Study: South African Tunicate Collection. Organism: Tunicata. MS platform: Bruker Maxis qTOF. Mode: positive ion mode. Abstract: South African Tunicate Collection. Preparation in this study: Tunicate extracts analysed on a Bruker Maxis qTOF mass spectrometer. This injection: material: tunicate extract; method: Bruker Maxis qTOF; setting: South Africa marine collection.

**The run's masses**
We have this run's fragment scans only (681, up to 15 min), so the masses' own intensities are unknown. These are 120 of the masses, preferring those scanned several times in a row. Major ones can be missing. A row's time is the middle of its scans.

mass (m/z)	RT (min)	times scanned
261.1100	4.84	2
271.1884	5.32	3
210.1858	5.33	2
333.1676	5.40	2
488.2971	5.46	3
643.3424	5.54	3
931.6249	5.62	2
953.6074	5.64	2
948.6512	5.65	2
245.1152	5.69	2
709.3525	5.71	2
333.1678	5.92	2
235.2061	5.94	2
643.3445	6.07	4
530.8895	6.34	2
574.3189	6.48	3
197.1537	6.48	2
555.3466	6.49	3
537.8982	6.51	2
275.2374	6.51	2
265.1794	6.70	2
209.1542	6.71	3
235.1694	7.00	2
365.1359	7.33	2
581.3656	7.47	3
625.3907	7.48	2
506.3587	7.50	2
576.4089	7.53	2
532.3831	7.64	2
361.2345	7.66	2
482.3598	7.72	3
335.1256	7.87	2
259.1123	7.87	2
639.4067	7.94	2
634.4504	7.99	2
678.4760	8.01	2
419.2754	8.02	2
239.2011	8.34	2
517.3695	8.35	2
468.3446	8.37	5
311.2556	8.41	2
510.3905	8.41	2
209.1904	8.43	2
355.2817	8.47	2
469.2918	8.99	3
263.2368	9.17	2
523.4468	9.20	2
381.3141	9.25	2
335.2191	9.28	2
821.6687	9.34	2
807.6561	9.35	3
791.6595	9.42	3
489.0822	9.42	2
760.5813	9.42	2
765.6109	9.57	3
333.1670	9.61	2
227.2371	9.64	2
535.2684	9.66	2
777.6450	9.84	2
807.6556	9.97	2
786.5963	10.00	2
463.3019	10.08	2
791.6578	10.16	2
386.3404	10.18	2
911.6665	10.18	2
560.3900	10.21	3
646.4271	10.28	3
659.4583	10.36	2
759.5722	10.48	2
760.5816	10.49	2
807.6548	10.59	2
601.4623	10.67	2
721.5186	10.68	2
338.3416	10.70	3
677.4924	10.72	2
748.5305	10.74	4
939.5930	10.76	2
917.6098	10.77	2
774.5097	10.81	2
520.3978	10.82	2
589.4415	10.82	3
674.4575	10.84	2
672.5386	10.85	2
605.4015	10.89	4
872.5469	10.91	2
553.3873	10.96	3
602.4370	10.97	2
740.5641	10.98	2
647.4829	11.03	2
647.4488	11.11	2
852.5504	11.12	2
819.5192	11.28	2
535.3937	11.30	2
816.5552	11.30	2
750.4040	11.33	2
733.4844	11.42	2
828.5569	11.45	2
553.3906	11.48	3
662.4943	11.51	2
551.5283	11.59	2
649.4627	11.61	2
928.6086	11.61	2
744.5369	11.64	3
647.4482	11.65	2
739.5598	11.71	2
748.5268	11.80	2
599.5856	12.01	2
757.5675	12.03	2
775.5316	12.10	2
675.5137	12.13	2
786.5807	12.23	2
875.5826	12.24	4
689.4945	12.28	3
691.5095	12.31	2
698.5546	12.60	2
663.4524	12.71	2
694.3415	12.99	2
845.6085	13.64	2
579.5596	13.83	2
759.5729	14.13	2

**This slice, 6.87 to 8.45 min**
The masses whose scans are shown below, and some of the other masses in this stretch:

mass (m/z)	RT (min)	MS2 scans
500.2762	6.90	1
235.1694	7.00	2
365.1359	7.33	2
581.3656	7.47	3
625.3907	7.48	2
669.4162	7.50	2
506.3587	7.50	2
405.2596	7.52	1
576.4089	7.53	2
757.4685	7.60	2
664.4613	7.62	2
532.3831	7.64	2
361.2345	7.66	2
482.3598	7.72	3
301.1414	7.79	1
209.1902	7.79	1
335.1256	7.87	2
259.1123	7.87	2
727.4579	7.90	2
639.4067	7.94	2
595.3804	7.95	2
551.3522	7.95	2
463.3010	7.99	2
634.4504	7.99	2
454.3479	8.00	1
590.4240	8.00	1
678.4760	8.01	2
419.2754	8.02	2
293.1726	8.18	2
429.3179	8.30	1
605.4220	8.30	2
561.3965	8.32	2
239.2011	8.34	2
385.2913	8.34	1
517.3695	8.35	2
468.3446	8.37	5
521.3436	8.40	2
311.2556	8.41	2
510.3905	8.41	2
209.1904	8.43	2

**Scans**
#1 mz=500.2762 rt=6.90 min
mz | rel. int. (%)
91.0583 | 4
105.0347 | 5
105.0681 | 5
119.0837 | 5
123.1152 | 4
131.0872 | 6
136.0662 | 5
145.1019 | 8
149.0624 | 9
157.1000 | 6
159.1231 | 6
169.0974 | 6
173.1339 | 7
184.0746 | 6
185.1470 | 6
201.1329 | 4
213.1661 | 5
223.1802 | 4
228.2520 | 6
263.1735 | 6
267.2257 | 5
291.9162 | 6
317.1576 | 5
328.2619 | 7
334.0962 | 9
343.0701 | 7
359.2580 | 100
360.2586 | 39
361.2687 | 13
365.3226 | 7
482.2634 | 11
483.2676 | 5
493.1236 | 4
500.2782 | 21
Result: Tentative composition C25H43NO7P+.
Assigned peaks: 105.0347 C7H5O+; 145.1019 C11H13+; 173.1339 C13H17+; 359.2580 C23H35O3+; 500.2782 C25H43NO7P+ precursor

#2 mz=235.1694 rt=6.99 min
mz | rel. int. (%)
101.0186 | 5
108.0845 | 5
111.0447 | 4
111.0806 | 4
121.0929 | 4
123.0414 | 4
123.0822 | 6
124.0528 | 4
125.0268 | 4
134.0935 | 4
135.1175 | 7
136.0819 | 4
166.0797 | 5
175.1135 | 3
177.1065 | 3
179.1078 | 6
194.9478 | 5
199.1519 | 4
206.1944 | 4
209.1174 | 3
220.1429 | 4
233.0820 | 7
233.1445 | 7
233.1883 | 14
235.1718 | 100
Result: Likely formula C15H22O2 ([M+H]+, ion C15H23O2+).

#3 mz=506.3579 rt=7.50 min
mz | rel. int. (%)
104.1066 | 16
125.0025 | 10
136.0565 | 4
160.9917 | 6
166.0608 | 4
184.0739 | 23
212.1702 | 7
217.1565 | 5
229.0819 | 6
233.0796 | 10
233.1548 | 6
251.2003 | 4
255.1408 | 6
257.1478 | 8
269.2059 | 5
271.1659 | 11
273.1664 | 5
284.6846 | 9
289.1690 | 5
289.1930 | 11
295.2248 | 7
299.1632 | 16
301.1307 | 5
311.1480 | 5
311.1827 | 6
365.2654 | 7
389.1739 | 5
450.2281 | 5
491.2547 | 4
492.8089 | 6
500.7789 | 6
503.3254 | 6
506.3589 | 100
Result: Likely formula C26H52NO6P ([M+H]+, ion C26H53NO6P+). A better scan would help confirm this.
Assigned peaks: 104.1066 C5H14NO+; 184.0739 C5H15NO4P+; 233.1548 C15H21O2+; 251.2003 C16H27O2+; 271.1659 C11H28O5P+; 289.1930 C15H30O3P+; 299.1632 C12H28O6P+; 506.3589 C26H53NO6P+ precursor

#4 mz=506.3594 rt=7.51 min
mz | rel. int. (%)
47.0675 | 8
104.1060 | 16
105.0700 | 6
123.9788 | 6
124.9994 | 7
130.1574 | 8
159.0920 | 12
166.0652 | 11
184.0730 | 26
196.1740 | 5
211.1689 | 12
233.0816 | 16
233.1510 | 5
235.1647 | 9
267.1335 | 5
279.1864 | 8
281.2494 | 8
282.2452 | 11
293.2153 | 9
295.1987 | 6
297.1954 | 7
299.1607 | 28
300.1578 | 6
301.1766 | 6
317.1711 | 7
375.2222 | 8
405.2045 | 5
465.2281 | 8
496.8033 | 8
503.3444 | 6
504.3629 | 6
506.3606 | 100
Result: Likely formula C26H52NO6P ([M+H]+, ion C26H53NO6P+).

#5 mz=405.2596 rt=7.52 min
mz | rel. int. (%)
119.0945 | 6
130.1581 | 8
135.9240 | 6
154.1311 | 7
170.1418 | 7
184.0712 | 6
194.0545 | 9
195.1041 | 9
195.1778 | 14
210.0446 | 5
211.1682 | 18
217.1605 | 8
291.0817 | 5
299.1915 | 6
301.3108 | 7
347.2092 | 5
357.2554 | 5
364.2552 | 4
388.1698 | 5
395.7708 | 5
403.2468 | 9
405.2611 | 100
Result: Mass differences fit CH4S to 357.2554. Low-mass fragments fit 130.1581 C8H20N+.

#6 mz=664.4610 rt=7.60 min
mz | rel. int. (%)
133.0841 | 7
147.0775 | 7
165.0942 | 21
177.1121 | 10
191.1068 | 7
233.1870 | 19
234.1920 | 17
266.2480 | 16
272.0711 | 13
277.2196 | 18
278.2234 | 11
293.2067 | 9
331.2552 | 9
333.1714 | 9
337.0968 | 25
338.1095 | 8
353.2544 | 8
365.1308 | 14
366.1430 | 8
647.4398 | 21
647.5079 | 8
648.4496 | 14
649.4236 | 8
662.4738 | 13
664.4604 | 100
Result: Tentative composition C34H66NO11+.

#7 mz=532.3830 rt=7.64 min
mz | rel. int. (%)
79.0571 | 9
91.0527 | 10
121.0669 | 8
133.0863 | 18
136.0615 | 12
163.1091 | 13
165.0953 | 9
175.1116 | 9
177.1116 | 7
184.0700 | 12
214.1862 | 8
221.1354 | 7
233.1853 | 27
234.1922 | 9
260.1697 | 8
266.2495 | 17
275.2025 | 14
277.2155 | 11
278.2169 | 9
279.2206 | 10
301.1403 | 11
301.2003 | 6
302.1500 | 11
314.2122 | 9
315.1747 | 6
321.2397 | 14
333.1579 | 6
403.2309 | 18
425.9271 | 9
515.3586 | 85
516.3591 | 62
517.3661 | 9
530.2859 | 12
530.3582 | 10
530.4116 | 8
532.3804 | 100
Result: The ion is C28H54NO8+. A better scan would help confirm this.

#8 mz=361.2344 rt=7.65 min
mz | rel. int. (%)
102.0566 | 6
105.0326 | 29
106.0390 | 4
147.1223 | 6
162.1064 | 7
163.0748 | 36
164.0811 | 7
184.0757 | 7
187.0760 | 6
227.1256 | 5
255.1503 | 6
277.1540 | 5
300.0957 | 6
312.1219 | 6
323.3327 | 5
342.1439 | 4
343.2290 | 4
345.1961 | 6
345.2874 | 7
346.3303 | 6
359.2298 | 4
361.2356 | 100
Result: Tentative composition C20H34NaO4+. A better scan would help confirm this.

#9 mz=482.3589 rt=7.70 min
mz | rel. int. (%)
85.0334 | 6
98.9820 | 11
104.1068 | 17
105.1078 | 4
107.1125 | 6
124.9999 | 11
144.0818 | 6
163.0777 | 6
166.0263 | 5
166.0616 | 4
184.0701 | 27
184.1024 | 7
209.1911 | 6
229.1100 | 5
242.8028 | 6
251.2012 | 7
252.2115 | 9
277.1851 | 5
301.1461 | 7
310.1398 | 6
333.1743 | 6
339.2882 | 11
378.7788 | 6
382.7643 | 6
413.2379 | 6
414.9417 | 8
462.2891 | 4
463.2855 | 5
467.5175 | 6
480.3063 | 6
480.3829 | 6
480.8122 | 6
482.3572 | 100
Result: The ion is C24H53NO6P+. A better scan would help confirm this.

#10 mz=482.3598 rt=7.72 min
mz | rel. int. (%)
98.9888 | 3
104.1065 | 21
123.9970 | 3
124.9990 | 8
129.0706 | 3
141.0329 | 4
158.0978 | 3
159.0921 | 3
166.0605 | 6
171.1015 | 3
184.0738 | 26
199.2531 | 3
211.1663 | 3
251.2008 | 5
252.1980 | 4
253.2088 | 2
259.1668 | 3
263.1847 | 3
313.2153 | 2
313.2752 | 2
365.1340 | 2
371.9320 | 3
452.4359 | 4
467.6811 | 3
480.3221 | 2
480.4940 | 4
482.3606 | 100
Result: Probably LPC O-16:0, C24H52NO6P, as [M+H]+. A better scan would help confirm this.
Assigned peaks: 104.1065 C5H14NO+; 124.9990 C2H6O4P+; 129.0706 C10H9+; 158.0978 C11H12N+; 171.1015 C9H15O3+; 184.0738 C5H15NO4P+; 251.2008 C16H27O2+; 252.1980 C15H26NO2+; 313.2153 C14H34O5P+; 313.2752 C19H37O3+; 482.3606 C24H53NO6P+ precursor

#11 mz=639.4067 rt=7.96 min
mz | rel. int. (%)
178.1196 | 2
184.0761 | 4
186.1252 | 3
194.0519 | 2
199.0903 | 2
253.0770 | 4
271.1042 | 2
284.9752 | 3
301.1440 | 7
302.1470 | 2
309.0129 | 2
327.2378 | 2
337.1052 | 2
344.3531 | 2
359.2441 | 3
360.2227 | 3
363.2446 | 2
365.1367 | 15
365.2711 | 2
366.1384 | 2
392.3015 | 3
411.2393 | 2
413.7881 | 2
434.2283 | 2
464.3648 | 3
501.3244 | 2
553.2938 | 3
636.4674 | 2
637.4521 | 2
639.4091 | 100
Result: Tentative composition C33H60NaO10+. This ion alone may not settle the call.

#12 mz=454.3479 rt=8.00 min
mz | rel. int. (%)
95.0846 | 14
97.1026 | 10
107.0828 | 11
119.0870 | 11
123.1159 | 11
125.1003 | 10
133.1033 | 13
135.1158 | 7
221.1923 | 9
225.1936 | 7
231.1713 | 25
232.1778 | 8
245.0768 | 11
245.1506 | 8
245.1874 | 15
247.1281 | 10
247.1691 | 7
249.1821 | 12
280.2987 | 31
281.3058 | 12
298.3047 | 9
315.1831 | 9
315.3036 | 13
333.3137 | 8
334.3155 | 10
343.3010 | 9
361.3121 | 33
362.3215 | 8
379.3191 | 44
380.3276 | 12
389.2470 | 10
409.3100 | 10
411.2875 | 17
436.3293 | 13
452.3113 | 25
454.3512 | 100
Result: Mass differences fit C2H5NO2 to 379.3191. Low-mass fragments fit 119.0870 C9H11+, 97.1026 C7H13+.

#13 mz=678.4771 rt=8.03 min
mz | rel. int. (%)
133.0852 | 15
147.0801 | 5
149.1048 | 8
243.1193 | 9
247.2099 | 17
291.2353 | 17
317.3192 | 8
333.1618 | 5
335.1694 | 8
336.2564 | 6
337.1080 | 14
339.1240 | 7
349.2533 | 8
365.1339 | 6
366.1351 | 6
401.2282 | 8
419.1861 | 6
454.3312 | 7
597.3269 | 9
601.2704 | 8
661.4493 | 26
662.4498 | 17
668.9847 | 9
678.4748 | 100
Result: Tentative composition C35H68NO11+.
Assigned peaks: 133.0852 C6H13O3+; 147.0801 C10H11O+; 243.1193 C19H15+; 317.3192 C23H41+; 335.1694 C15H27O8+; 336.2564 C20H34NO3+; 349.2533 C25H33O+; 661.4493 C35H65O11+ loss of NH3; 662.4498 C34H64NO11+ loss of CH4; 678.4748 C35H68NO11+ precursor

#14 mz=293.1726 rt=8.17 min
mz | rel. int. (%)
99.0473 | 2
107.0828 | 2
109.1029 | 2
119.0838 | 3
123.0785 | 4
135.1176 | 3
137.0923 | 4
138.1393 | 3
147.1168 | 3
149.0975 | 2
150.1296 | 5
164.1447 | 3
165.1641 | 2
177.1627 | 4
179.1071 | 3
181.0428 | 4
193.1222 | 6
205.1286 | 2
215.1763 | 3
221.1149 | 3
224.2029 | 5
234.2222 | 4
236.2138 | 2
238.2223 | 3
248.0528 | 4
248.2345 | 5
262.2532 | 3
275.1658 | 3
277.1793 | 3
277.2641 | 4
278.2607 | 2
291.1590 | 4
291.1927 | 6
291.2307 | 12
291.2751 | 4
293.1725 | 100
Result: Mass differences fit C6H10O4 to 147.1168. Low-mass fragments fit 165.1641 C12H21+, 164.1447 C11H18N+, 147.1168 C11H15+, 135.1176 C10H15+.

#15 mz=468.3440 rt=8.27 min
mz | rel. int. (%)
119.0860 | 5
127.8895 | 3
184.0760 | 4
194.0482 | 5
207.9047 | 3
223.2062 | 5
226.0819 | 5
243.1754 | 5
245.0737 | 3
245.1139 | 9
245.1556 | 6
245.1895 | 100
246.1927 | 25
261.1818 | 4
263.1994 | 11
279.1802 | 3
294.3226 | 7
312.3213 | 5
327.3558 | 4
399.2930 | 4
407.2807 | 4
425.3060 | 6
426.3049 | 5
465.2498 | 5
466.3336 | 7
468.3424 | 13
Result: Tentative composition C30H46NO3+. A better scan would help confirm this.
Assigned peaks: 119.0860 C9H11+; 223.2062 C15H27O+; 243.1754 C17H23O+; 245.1556 C16H21O2+; 245.1895 C17H25O+; 263.1994 C17H27O2+; 425.3060 C28H41O3+ loss of C2H5N

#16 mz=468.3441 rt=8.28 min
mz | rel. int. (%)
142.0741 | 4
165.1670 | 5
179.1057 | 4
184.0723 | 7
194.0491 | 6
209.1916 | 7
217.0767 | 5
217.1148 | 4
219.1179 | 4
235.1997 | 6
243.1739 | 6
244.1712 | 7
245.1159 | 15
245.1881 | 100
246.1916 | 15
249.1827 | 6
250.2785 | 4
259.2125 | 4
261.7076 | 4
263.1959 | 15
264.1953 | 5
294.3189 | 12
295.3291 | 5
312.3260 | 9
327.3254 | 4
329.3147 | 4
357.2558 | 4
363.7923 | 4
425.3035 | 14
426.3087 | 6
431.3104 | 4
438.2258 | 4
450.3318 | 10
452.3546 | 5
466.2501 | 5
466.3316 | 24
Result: Tentative composition C30H46NO3+. A better scan would help confirm this.

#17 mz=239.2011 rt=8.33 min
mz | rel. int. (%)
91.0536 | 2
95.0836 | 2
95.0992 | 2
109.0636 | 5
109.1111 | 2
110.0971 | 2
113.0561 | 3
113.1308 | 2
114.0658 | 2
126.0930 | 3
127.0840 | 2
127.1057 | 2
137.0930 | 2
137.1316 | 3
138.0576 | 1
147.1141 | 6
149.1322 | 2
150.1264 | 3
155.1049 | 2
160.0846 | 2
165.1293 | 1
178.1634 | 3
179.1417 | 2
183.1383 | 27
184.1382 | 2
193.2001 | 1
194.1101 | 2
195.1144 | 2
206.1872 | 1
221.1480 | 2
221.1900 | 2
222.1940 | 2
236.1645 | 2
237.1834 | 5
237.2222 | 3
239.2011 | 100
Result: The ion is C15H27O2+.

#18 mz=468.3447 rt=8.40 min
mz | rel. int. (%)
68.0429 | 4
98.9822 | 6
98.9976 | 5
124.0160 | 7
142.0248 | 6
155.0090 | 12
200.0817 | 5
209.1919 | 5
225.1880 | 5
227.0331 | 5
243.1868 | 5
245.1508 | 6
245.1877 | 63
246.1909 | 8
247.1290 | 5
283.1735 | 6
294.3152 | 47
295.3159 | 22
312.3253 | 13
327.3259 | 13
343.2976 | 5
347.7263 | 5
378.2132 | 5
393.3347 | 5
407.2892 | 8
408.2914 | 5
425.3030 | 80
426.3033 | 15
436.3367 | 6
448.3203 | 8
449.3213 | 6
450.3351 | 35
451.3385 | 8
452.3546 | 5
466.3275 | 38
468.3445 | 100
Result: Tentative composition C30H46NO3+. A better scan would help confirm this.

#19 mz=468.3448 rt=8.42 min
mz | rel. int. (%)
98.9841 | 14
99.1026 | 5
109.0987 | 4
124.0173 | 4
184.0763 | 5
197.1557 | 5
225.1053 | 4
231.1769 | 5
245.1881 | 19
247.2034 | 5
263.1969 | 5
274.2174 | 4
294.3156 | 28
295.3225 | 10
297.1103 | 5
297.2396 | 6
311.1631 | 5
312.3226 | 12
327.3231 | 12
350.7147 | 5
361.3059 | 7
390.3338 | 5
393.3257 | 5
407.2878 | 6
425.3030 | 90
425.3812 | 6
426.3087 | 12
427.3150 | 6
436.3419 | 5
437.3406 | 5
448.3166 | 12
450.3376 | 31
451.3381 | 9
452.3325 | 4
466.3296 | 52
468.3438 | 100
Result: Tentative composition C30H46NO3+. A better scan would help confirm this.
Assigned peaks: 184.0763 C12H10NO+; 274.2174 C18H28NO+; 294.3156 C20H40N+; 311.1631 C20H23O3+; 425.3030 C28H41O3+ loss of C2H5N; 450.3376 C30H44NO2+ loss of H2O; 468.3438 C30H46NO3+ precursor

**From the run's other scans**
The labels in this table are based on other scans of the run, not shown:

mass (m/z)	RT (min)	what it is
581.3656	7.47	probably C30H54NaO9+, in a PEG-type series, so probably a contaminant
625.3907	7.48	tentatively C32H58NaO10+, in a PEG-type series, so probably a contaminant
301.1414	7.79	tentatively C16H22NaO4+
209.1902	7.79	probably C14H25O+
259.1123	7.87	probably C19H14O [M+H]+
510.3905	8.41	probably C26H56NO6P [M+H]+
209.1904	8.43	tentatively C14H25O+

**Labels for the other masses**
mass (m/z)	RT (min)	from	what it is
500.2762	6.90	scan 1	tentatively C25H43NO7P+
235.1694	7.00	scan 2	probably C15H22O2 [M+H]+
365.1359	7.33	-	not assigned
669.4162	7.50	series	probably an ethoxylated polymer, one of a series with steps of C2H4O
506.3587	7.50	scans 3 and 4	probably C26H52NO6P [M+H]+
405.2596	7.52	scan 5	not assigned
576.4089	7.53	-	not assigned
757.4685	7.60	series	probably an ethoxylated polymer, one of a series with steps of C2H4O
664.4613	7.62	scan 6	tentatively C34H66NO11+
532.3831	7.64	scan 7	probably C28H54NO8+
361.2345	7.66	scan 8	tentatively C20H34NaO4+
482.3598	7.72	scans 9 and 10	likely LPC O-16:0, C24H52NO6P [M+H]+
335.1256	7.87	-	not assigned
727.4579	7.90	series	probably an ethoxylated polymer, one of a series with steps of C2H4O
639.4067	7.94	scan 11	tentatively C33H60NaO10+, in a PEG-type series, so probably a contaminant
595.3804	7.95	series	probably an ethoxylated polymer, one of a series with steps of C2H4O
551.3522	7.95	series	probably an ethoxylated polymer, one of a series with steps of C2H4O
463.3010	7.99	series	probably an ethoxylated polymer, one of a series with steps of C2H4O
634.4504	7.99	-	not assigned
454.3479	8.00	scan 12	not assigned
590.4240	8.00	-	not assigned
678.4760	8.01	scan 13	tentatively C35H68NO11+
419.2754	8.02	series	probably an ethoxylated polymer, one of a series with steps of C2H4O
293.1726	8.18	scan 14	not assigned
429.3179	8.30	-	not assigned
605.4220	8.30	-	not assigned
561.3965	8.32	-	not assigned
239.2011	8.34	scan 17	probably C15H27O2+
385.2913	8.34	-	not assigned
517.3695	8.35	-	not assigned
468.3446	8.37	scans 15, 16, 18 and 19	tentatively C30H46NO3+
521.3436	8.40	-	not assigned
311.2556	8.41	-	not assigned